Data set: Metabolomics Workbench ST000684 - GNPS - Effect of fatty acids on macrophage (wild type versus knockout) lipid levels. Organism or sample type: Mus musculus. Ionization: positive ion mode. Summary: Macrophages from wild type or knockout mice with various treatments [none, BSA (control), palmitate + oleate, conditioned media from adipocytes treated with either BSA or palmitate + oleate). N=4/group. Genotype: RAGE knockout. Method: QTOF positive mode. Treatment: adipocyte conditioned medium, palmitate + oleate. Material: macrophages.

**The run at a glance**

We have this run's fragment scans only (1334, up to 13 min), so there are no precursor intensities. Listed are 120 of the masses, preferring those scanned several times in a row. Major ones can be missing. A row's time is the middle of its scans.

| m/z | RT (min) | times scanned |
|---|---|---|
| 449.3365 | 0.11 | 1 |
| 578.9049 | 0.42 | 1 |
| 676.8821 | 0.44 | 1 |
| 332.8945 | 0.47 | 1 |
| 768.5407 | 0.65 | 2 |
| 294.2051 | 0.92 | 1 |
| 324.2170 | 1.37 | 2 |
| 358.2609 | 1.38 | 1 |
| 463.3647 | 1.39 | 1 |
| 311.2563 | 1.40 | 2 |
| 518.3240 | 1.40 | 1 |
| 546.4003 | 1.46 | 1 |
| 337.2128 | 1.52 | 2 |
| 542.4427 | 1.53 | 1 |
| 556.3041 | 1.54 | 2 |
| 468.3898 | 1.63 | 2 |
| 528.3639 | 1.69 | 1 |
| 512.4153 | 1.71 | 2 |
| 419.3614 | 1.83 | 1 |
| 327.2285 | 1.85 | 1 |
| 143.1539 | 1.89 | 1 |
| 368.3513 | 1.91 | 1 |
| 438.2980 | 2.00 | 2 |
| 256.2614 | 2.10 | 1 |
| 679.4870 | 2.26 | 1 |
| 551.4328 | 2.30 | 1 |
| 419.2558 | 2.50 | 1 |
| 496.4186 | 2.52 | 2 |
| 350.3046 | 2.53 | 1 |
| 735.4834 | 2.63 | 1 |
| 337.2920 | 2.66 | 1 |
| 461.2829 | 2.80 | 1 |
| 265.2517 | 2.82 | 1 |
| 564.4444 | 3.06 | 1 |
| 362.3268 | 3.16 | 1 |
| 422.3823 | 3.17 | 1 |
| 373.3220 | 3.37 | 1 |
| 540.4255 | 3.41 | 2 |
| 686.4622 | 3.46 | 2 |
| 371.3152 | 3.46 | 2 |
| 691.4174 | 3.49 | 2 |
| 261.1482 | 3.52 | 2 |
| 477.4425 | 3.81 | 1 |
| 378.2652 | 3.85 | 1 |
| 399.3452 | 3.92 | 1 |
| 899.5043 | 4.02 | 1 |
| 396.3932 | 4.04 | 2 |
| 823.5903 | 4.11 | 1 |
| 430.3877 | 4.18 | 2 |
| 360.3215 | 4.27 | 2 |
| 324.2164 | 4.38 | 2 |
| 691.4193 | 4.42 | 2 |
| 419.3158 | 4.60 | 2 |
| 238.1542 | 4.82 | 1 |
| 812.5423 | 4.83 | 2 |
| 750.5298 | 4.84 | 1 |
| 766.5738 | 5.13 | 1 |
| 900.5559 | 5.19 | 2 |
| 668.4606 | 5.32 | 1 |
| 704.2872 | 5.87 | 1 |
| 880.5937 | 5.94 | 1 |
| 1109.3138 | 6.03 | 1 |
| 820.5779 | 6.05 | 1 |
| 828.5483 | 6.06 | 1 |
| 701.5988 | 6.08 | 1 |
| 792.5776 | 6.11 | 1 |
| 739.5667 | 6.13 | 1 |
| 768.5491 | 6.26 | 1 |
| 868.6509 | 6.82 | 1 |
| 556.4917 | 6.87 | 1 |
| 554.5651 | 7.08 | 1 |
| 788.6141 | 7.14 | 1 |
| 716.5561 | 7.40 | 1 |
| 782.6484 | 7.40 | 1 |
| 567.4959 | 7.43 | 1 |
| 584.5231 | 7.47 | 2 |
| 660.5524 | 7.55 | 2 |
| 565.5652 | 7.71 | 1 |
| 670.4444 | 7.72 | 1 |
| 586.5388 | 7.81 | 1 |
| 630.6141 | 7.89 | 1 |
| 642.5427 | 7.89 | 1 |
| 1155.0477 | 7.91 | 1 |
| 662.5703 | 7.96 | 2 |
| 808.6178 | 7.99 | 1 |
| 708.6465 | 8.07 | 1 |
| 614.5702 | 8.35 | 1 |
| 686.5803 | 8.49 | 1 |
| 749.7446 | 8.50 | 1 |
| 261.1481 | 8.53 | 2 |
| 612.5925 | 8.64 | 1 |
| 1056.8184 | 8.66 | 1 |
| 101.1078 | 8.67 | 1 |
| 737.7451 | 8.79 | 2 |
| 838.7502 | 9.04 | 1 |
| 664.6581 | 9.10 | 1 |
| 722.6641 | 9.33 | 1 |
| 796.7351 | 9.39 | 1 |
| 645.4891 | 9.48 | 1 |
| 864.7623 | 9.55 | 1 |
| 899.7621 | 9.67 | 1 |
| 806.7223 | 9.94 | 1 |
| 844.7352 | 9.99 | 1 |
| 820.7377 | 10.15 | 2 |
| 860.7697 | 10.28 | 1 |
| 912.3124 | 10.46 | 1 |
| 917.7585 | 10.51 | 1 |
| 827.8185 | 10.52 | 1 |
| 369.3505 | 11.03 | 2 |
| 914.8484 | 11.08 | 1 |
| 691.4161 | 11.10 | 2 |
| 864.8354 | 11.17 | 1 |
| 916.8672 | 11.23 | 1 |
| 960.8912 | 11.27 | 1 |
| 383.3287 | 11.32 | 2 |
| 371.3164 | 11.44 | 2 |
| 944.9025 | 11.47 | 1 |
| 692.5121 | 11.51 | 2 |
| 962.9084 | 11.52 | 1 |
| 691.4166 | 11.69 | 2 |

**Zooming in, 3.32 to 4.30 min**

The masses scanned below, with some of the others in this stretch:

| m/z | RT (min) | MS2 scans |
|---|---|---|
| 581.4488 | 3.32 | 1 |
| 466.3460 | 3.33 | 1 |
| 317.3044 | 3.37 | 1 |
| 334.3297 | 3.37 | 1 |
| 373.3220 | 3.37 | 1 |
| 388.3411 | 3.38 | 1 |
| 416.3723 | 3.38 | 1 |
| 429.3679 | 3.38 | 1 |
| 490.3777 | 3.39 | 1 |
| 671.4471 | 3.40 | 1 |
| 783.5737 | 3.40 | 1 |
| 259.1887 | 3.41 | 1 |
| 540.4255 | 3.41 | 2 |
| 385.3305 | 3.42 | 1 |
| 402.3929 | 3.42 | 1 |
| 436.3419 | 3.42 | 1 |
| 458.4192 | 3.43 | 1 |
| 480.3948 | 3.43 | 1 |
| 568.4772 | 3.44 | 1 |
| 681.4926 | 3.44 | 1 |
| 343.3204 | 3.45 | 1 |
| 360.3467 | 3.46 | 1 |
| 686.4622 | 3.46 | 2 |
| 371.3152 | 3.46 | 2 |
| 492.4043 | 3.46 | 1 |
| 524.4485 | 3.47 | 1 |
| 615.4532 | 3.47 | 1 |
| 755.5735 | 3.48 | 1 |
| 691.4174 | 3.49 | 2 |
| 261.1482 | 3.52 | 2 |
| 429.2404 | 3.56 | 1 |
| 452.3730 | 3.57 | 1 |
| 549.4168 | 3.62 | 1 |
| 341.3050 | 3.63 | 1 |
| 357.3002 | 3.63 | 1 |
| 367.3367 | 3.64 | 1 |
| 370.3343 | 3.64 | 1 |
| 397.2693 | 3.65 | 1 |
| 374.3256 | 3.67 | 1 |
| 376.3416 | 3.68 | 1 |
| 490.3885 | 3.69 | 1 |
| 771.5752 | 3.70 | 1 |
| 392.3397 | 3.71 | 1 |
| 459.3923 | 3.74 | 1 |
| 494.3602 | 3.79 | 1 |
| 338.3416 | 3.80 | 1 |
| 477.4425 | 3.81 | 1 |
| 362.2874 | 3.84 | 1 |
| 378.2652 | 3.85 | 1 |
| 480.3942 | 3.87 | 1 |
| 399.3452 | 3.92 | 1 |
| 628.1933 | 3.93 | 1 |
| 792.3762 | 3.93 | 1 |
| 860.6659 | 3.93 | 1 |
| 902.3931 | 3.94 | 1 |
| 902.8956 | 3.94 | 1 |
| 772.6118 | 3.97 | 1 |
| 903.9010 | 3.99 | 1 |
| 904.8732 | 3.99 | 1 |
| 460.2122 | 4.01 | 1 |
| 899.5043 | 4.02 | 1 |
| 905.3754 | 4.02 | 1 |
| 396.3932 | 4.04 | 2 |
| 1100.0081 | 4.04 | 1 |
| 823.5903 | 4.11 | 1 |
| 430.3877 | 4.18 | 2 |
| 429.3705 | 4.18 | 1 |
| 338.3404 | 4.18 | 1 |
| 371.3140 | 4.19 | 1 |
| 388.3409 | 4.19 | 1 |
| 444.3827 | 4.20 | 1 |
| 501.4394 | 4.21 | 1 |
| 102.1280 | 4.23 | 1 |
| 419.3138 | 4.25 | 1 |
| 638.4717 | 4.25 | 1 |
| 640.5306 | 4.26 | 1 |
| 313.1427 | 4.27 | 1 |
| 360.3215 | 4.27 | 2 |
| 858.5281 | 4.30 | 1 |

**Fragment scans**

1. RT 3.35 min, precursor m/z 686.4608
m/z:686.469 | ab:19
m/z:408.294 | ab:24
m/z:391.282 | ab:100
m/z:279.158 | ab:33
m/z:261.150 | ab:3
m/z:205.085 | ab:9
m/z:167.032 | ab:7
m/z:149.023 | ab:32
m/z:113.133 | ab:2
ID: Ion formula probably C40H64NO8+. This ion alone may not settle the call. Estimated probability 0.75.
Annotated peaks: 149.023 C8H5O3+; 167.032 C8H7O4+; 205.085 C12H13O3+; 279.158 C16H23O4+; 391.282 C24H39O4+; 408.294 C20H42NO7+

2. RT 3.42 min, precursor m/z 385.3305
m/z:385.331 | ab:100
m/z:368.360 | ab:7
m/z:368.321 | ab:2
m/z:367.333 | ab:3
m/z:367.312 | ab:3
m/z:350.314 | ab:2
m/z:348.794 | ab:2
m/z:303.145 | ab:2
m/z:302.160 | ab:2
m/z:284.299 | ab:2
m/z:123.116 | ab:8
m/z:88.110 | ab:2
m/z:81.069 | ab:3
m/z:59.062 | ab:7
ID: Ion formula probably C23H45O4+.

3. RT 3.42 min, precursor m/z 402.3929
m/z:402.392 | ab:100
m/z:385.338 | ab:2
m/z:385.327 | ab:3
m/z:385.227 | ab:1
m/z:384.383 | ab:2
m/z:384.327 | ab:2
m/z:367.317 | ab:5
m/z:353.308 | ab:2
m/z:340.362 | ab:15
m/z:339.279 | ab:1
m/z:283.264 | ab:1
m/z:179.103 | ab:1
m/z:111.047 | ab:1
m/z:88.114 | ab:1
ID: The ion is C24H52NO3+. This scan alone may not settle the call.

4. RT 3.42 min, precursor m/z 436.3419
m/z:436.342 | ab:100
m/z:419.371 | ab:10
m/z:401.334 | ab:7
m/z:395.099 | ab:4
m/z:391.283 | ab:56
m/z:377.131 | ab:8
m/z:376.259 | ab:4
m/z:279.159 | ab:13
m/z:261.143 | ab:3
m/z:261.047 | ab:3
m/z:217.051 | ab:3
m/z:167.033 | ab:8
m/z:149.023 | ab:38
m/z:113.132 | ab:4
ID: Likely formula C26H42O4 ([M+NH4]+, ion C26H46NO4+). Estimated probability 0.90. Likely class: Benzene and substituted derivatives.
Annotated peaks: 113.132 C8H17+; 149.023 C8H5O3+; 167.033 C8H7O4+; 279.159 C16H23O4+ (C10H23N lost); 391.283 C24H39O4+ (C2H7N lost); 436.342 C26H46NO4+ (precursor)

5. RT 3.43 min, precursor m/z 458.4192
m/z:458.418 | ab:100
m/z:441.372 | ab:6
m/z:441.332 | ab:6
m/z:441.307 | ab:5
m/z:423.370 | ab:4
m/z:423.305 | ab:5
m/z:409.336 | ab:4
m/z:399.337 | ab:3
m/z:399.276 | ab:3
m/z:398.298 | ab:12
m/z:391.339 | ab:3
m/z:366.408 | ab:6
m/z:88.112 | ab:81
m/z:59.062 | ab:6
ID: Ion formula probably C27H56NO4+. This scan alone may not settle the call. Estimated probability 0.76.
Annotated peaks: 88.112 C5H14N+; 366.408 C25H52N+ (C2H4O4 lost); 458.418 C27H56NO4+ (precursor)

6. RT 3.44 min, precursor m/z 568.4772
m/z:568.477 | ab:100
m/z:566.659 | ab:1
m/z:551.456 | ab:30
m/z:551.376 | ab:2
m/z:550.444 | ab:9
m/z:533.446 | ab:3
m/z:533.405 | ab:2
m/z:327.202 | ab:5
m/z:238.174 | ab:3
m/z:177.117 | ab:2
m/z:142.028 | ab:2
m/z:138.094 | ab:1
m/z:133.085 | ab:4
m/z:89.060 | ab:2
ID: The ion is C30H66NO8+. This scan alone may not settle the call.

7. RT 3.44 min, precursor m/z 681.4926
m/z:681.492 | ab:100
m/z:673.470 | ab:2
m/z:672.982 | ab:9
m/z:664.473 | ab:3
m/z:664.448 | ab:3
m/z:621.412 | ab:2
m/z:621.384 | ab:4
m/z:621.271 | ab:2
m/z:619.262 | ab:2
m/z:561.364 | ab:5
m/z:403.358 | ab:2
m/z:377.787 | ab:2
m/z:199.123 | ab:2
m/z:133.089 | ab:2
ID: No formula scored well. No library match.

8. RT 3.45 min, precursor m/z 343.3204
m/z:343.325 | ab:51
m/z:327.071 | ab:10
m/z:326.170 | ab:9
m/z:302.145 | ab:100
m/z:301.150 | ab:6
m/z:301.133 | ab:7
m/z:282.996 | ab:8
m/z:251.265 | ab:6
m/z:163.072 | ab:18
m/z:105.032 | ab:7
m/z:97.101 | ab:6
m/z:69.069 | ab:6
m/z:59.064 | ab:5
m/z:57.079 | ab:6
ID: By mass alone: 97.101 C7H13+, 69.069 C5H9+. No formula scored well. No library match.

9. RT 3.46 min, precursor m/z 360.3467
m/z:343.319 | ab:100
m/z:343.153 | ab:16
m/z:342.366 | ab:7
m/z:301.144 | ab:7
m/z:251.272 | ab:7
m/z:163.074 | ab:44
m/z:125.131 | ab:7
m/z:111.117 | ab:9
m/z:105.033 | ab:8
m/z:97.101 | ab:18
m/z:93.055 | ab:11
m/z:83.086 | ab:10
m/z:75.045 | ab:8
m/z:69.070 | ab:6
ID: Tentatively the lipid MG O-18:1 (C21H42O3, [M+NH4]+). Estimated probability 0.66.
Annotated peaks: 69.070 C5H9+; 75.045 C3H7O2+; 83.086 C6H11+; 93.055 C3H9O3+; 97.101 C7H13+; 111.117 C8H15+; 125.131 C9H17+; 251.272 C18H35+; 343.319 C21H43O3+ (NH3 lost)

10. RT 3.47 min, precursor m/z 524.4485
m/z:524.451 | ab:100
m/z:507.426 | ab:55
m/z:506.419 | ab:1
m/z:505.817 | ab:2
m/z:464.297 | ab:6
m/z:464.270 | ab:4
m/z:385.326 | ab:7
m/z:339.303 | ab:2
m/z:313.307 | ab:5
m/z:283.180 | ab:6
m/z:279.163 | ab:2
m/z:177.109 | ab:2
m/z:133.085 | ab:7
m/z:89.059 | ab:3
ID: [M+NH4]+ of C28H58O7; a weak lead is CCCCCCCCCCCCCCCCOCCOCCOCCOCCOCCOCCO or something close to it. This scan alone may not settle the call. Estimated probability 0.50.
Annotated peaks: 507.426 C28H59O7+ (NH3 lost); 524.451 C28H62NO7+ (precursor)

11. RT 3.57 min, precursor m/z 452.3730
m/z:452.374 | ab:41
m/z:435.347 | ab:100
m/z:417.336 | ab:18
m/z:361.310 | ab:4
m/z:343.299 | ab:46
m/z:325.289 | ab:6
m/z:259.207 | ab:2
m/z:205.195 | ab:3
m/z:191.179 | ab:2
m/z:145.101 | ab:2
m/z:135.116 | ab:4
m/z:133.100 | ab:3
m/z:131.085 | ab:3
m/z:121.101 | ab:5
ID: The ion is C27H50NO4+. Estimated probability 0.99. Likely class: Glycerolipids.
Annotated peaks: 121.101 C9H13+; 325.289 C24H37+; 343.299 C24H39O+; 361.310 C24H41O2+ (C3H9NO2 lost); 417.336 C27H45O3+ (H2O + NH3 lost); 435.347 C27H47O4+ (NH3 lost); 452.374 C27H50NO4+ (precursor)

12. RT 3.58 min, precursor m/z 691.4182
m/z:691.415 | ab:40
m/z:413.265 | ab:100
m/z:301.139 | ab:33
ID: Ion formula probably C40H60NaO8+. This scan alone may not settle the call. Estimated probability 0.87.
Annotated peaks: 301.139 C16H22NaO4+; 691.415 C40H60NaO8+ (precursor)

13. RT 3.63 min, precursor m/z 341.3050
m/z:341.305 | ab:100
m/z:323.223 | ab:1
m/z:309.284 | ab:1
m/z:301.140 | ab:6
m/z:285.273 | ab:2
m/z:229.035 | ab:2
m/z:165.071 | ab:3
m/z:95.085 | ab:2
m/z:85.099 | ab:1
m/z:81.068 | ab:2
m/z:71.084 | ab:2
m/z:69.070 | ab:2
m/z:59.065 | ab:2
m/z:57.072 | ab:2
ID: The ion is C21H41O3+.

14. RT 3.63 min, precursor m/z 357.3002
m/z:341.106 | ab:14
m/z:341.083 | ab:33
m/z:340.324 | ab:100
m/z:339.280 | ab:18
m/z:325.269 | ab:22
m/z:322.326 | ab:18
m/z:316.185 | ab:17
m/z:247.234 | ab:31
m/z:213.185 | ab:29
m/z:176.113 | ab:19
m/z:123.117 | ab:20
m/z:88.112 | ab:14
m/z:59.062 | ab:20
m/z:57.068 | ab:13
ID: By mass alone: 123.117 C9H15+, 88.112 C5H14N+. No formula scored well. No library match.

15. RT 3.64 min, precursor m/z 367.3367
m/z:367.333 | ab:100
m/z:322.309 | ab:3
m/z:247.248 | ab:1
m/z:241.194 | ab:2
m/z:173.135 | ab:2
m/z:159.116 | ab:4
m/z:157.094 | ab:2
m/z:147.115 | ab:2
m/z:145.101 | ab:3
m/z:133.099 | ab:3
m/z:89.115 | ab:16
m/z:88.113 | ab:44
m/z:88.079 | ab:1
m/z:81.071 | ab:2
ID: By mass alone: 159.116 C12H15+, 145.101 C11H13+, 88.113 C5H14N+. No formula scored well. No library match.

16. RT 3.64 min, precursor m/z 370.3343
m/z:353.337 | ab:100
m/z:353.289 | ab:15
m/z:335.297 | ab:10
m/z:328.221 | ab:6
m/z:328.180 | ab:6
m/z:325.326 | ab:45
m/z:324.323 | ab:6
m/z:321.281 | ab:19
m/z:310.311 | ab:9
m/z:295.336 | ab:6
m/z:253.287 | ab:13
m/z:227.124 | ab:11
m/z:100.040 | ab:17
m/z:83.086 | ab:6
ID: By mass alone: 83.086 C6H11+. No formula scored well. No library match.

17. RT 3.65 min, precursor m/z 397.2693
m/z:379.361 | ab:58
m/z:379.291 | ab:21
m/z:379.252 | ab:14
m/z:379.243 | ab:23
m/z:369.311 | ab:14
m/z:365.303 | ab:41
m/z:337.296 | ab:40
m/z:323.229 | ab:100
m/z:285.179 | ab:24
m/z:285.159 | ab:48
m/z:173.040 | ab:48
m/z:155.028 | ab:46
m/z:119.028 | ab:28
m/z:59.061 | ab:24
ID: Ion formula probably C21H42KO4+. This ion alone may not settle the call.

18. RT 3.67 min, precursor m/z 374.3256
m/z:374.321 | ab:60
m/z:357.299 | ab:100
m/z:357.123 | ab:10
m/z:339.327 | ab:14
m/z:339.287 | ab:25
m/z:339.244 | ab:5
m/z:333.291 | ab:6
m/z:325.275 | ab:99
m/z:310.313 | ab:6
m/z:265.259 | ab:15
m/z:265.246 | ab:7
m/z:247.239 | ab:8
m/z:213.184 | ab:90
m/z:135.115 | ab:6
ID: Neutral losses: NH3 to 357.299, H2O + NH3 to 339.287. No formula scored well. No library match.

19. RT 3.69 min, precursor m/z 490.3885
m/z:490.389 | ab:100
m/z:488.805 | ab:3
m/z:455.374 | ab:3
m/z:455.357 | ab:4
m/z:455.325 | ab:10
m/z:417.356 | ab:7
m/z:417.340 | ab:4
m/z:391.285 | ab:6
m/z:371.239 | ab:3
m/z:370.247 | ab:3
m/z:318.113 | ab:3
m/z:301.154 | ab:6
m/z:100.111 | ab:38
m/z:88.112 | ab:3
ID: Ion formula probably C30H52NO4+. Estimated probability 0.66.
Candidates for C30H48O4 [M+NH4]+, with the chance of each: Hederagenin, CC1(C)CCC2(C(=O)O)CCC3(C)C(=CCC4C5(C)CCC(O)C(C)(CO)C5CCC43C)C2C1, p=0.19; not listed, p=0.81
Annotated peaks: 88.112 C5H14N+; 100.111 C6H14N+; 417.356 C27H47NO2+•; 490.389 C30H52NO4+ (precursor)

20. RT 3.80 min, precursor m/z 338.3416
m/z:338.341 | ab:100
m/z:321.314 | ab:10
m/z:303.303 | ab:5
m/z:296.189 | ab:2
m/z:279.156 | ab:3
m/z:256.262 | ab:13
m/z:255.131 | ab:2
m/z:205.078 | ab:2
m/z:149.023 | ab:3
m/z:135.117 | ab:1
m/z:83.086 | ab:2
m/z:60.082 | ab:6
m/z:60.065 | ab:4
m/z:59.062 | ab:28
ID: The ion is C22H44NO+.

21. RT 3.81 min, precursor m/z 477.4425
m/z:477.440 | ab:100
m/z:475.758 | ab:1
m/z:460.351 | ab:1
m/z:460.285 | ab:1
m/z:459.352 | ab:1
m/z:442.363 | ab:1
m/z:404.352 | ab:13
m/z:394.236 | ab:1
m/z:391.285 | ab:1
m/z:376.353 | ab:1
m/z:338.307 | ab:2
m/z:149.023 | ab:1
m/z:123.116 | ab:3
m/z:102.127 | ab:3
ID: By mass alone: 123.116 C9H15+, 102.127 C6H16N+. Formula candidates: C30H57N2O2+ 0.18. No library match.

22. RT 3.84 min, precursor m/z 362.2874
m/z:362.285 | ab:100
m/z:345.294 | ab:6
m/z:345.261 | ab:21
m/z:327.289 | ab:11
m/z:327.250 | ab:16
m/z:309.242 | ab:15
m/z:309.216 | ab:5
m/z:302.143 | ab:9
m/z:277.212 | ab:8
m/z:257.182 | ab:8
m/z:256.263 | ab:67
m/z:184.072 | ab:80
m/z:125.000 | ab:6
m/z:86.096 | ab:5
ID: Neutral losses: NH3 to 345.261, H2O + NH3 to 327.250. By mass alone: 86.096 C5H12N+. No formula scored well. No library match.

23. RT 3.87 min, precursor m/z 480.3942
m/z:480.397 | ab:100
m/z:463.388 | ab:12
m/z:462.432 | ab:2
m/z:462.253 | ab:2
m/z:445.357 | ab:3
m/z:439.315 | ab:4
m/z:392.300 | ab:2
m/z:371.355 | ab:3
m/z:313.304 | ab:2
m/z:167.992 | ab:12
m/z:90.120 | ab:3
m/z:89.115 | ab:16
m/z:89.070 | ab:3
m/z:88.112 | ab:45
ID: By mass alone: 89.070 C3H9N2O+, 88.112 C5H14N+. No formula scored well. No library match.

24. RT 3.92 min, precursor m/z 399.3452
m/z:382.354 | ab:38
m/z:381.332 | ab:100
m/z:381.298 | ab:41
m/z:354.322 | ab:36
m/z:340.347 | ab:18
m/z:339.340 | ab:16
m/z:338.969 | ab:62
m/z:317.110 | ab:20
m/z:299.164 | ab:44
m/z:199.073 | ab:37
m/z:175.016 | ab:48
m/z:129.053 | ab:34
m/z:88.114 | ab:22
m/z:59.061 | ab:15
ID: Ion formula probably C24H47O4+.

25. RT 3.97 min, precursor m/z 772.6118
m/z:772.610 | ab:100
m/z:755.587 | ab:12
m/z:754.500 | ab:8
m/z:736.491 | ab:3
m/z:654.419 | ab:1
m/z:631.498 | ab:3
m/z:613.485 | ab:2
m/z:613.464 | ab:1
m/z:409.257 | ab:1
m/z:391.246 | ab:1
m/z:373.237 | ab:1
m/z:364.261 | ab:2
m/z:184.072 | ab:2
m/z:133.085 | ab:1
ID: [M+NH4]+ of C40H82O12; a weak lead is CCCCCCCCCCCCCCCCCCOCCOCCOCCOCCOCCOCCOCCOCCOCCOCCOCCO or something close to it. Estimated probability 0.60.
Annotated peaks: 133.085 C6H13O3+; 364.261 C25H34NO+; 373.237 C23H33O4+; 391.246 C23H35O5+; 409.257 C23H37O6+; 755.587 C40H83O12+ (NH3 lost); 772.610 C40H86NO12+ (precursor)

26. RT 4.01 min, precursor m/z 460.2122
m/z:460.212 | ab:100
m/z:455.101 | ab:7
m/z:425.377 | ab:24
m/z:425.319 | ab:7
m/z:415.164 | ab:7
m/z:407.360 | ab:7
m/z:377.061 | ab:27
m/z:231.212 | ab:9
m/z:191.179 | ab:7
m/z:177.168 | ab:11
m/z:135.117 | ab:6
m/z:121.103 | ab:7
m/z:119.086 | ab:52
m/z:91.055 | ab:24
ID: By mass alone: 135.117 C10H15+, 119.086 C9H11+, 91.055 C7H7+. Often a marker: 91.055 (benzyl or tropylium); isomers are possible. No formula scored well. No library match.

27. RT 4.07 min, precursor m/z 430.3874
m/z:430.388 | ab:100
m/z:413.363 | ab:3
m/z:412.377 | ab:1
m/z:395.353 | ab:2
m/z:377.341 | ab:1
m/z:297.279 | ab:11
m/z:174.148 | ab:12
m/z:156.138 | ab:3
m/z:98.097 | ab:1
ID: The ion is C25H52NO4+. Estimated probability 1.00. Likely class: Fatty Acyls.
Annotated peaks: 98.097 C6H12N+; 156.138 C9H18NO+; 174.148 C9H20NO2+; 297.279 C19H37O2+ (C6H15NO2 lost); 377.341 C25H45O2+ (2 H2O + NH3 lost); 395.353 C25H47O3+ (H2O + NH3 lost); 412.377 C25H50NO3+ (H2O lost); 413.363 C25H49O4+ (NH3 lost); 430.388 C25H52NO4+ (precursor)

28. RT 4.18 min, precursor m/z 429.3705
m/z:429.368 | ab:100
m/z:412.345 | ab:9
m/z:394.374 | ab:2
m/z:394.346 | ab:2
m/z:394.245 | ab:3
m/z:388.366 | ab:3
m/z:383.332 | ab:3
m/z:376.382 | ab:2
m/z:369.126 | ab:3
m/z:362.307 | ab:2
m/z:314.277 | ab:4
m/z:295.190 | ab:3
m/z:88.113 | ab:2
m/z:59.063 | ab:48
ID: Ion formula probably C29H49O2+. This scan alone may not settle the call.

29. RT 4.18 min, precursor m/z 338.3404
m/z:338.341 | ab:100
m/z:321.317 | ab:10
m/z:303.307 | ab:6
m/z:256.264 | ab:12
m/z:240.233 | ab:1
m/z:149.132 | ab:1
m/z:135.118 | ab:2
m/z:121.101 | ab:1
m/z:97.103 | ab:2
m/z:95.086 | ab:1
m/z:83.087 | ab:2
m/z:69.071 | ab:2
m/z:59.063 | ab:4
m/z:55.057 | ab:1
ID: The ion is C22H44NO+. This scan alone may not settle the call.

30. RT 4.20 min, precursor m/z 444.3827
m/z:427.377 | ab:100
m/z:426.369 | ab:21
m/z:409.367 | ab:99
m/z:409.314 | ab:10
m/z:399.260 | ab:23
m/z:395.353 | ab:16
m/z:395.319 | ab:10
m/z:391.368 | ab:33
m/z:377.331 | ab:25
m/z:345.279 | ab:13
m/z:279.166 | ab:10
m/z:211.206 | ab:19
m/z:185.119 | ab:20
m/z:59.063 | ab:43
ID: Ion formula probably C29H50NO2+. Estimated probability 0.70.
Annotated peaks: 185.119 C13H15N+•; 211.206 C14H27O+; 345.279 C23H37O2+ (C6H13N lost); 395.353 C28H45N+•; 409.367 C29H47N+•; 426.369 C29H48NO+ (H2O lost); 427.377 C29H49NO+•

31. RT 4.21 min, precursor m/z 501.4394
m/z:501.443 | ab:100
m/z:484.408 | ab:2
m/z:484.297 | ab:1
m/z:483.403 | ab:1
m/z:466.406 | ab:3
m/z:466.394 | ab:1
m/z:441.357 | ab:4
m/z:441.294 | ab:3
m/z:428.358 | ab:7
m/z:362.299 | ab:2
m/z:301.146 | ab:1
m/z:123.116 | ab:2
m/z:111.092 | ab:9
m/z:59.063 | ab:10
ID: By mass alone: 111.092 C6H11N2+. No formula scored well. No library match.

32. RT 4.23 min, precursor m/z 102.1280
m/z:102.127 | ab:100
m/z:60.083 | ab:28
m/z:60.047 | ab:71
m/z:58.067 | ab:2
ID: Ion formula probably C6H16N+.

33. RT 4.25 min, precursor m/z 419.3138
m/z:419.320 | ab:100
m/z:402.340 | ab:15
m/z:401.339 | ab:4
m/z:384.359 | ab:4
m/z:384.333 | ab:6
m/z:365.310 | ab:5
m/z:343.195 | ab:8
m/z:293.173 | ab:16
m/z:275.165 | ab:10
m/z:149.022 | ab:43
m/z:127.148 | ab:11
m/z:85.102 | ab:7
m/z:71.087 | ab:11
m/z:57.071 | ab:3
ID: By mass alone: 127.148 C9H19+, 85.102 C6H13+, 57.071 C4H9+. No formula scored well. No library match.

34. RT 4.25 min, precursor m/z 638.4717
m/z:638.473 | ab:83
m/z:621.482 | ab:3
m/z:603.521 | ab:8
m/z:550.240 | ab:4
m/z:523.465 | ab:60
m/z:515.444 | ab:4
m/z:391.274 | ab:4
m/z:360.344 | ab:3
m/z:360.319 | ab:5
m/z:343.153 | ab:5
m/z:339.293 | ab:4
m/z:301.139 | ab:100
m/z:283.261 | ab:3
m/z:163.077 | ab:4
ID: Ion formula probably C33H69NO8P+. This scan alone may not settle the call. Estimated probability 0.64.
Annotated peaks: 301.139 C11H26O7P+; 638.473 C33H69NO8P+ (precursor)

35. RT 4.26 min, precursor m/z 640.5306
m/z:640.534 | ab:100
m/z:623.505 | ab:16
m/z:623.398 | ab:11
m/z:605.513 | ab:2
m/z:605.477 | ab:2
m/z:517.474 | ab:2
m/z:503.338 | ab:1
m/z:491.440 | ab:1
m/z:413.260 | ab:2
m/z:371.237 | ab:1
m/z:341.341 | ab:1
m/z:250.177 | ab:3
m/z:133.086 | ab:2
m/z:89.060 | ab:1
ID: Neutral losses: NH3 to 623.505. By mass alone: 89.060 C4H9O2+. No formula scored well. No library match.

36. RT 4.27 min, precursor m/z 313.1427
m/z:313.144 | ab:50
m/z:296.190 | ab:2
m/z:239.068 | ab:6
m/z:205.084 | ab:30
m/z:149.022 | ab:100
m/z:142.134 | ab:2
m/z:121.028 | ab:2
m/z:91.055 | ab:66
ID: [M+H]+ of C19H20O4; probably Benzyl butyl phthalate, CCCCOC(=O)c1ccccc1C(=O)OCc1ccccc1 or a near isomer. Estimated probability 0.81. Likely class: Benzene and substituted derivatives.
Candidates for C19H20O4 [M+H]+, with the chance of each: Benzyl butyl phthalate, CCCCOC(=O)c1ccccc1C(=O)OCc1ccccc1, p=0.45; not listed, p=0.55
Annotated peaks: 149.022 C8H5O3+ (C11H16O lost); 205.084 C12H13O3+ (C7H8O lost); 313.144 C19H21O4+ (precursor)

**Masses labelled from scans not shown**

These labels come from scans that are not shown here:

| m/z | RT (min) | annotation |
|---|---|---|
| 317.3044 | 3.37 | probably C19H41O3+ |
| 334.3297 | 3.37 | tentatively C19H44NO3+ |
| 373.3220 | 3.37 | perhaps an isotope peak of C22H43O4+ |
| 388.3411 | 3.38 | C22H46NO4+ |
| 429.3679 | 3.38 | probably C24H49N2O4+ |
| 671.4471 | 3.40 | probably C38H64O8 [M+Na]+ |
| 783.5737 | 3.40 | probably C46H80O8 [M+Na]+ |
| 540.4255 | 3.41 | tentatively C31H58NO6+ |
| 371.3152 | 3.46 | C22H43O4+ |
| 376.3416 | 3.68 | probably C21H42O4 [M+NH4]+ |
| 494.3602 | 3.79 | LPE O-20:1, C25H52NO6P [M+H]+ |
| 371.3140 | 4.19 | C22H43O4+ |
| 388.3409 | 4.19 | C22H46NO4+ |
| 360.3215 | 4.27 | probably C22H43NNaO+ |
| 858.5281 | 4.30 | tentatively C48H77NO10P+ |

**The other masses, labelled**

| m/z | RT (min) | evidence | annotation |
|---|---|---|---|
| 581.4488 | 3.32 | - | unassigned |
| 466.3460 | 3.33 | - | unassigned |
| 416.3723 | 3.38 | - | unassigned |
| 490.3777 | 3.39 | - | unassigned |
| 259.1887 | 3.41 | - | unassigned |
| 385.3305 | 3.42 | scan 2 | tentatively C23H45O4+ |
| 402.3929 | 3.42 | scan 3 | probably C24H52NO3+ |
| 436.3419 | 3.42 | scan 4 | probably C26H42O4 [M+NH4]+ |
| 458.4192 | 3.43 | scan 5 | tentatively C27H56NO4+ |
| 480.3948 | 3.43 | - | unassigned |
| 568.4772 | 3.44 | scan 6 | probably C30H66NO8+ |
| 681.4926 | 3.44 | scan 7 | unassigned |
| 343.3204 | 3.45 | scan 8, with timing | probably [M+H]+ of the molecule that gives 360.3467 (tentatively MG O-18:1) |
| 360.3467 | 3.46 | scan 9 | tentatively MG O-18:1, C21H42O3 [M+NH4]+ |
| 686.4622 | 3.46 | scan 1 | tentatively C40H64NO8+ |
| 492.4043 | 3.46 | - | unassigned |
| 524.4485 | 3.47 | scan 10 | tentatively CCCCCCCCCCCCCCCCOCCOCCOCCOCCOCCOCCO or an isomer, C28H58O7 [M+NH4]+, usually a lab contaminant |
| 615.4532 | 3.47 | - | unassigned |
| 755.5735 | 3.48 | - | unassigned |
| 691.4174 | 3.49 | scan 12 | tentatively C40H60NaO8+ |
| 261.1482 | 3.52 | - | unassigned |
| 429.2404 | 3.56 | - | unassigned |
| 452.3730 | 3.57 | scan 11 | C27H50NO4+ |
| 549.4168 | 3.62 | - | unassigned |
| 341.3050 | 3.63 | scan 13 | probably C21H41O3+ |
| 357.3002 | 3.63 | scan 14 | unassigned |
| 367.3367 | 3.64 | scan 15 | unassigned |
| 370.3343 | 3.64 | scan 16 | unassigned |
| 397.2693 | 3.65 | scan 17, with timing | probably [M+K]+ of the molecule that gives 376.3416 (C21H42O4) |
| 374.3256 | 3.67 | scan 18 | unassigned |
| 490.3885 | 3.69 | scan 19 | tentatively C30H52NO4+ |
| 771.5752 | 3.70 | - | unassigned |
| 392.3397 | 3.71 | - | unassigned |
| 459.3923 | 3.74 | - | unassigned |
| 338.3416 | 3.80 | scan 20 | probably C22H44NO+ |
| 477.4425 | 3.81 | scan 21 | unassigned |
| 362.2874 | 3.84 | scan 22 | unassigned |
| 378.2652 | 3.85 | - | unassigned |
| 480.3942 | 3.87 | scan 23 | unassigned |
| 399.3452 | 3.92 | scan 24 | tentatively C24H47O4+ |
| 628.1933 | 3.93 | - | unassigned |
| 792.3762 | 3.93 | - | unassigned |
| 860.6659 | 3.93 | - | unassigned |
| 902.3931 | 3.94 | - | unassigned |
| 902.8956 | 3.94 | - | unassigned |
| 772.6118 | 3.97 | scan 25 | tentatively CCCCCCCCCCCCCCCCCCOCCOCCOCCOCCOCCOCCOCCOCCOCCOCCOCCO or an isomer, C40H82O12 [M+NH4]+, usually a lab contaminant |
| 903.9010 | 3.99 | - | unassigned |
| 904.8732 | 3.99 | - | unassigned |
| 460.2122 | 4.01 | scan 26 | unassigned |
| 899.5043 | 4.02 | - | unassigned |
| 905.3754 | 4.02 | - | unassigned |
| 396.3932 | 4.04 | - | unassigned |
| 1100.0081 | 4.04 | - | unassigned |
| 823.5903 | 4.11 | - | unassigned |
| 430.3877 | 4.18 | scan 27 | C25H52NO4+ |
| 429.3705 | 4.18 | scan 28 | tentatively C29H49O2+ |
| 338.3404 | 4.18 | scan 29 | probably C22H44NO+ |
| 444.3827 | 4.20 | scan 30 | tentatively C29H50NO2+ |
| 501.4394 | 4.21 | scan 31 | unassigned |
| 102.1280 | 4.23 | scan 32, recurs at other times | tentatively C6H16N+ (perhaps background, or a peak's tail) |
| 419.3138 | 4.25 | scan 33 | unassigned |
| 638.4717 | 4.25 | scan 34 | tentatively C33H69NO8P+ |
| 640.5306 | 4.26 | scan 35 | unassigned |
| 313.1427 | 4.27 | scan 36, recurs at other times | likely Benzyl butyl phthalate or an isomer, C19H20O4 [M+H]+, usually a lab contaminant (perhaps background, or a peak's tail) |

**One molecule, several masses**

- At 3.46 min, 2 masses probably come from one molecule, tentatively MG O-18:1 (C21H42O3): 360.3467 [M+NH4]+ and 343.3204 [M+H]+.
- At 3.68 min, 2 masses probably come from one molecule, C21H42O4: 376.3416 [M+NH4]+ and 397.2693 [M+K]+.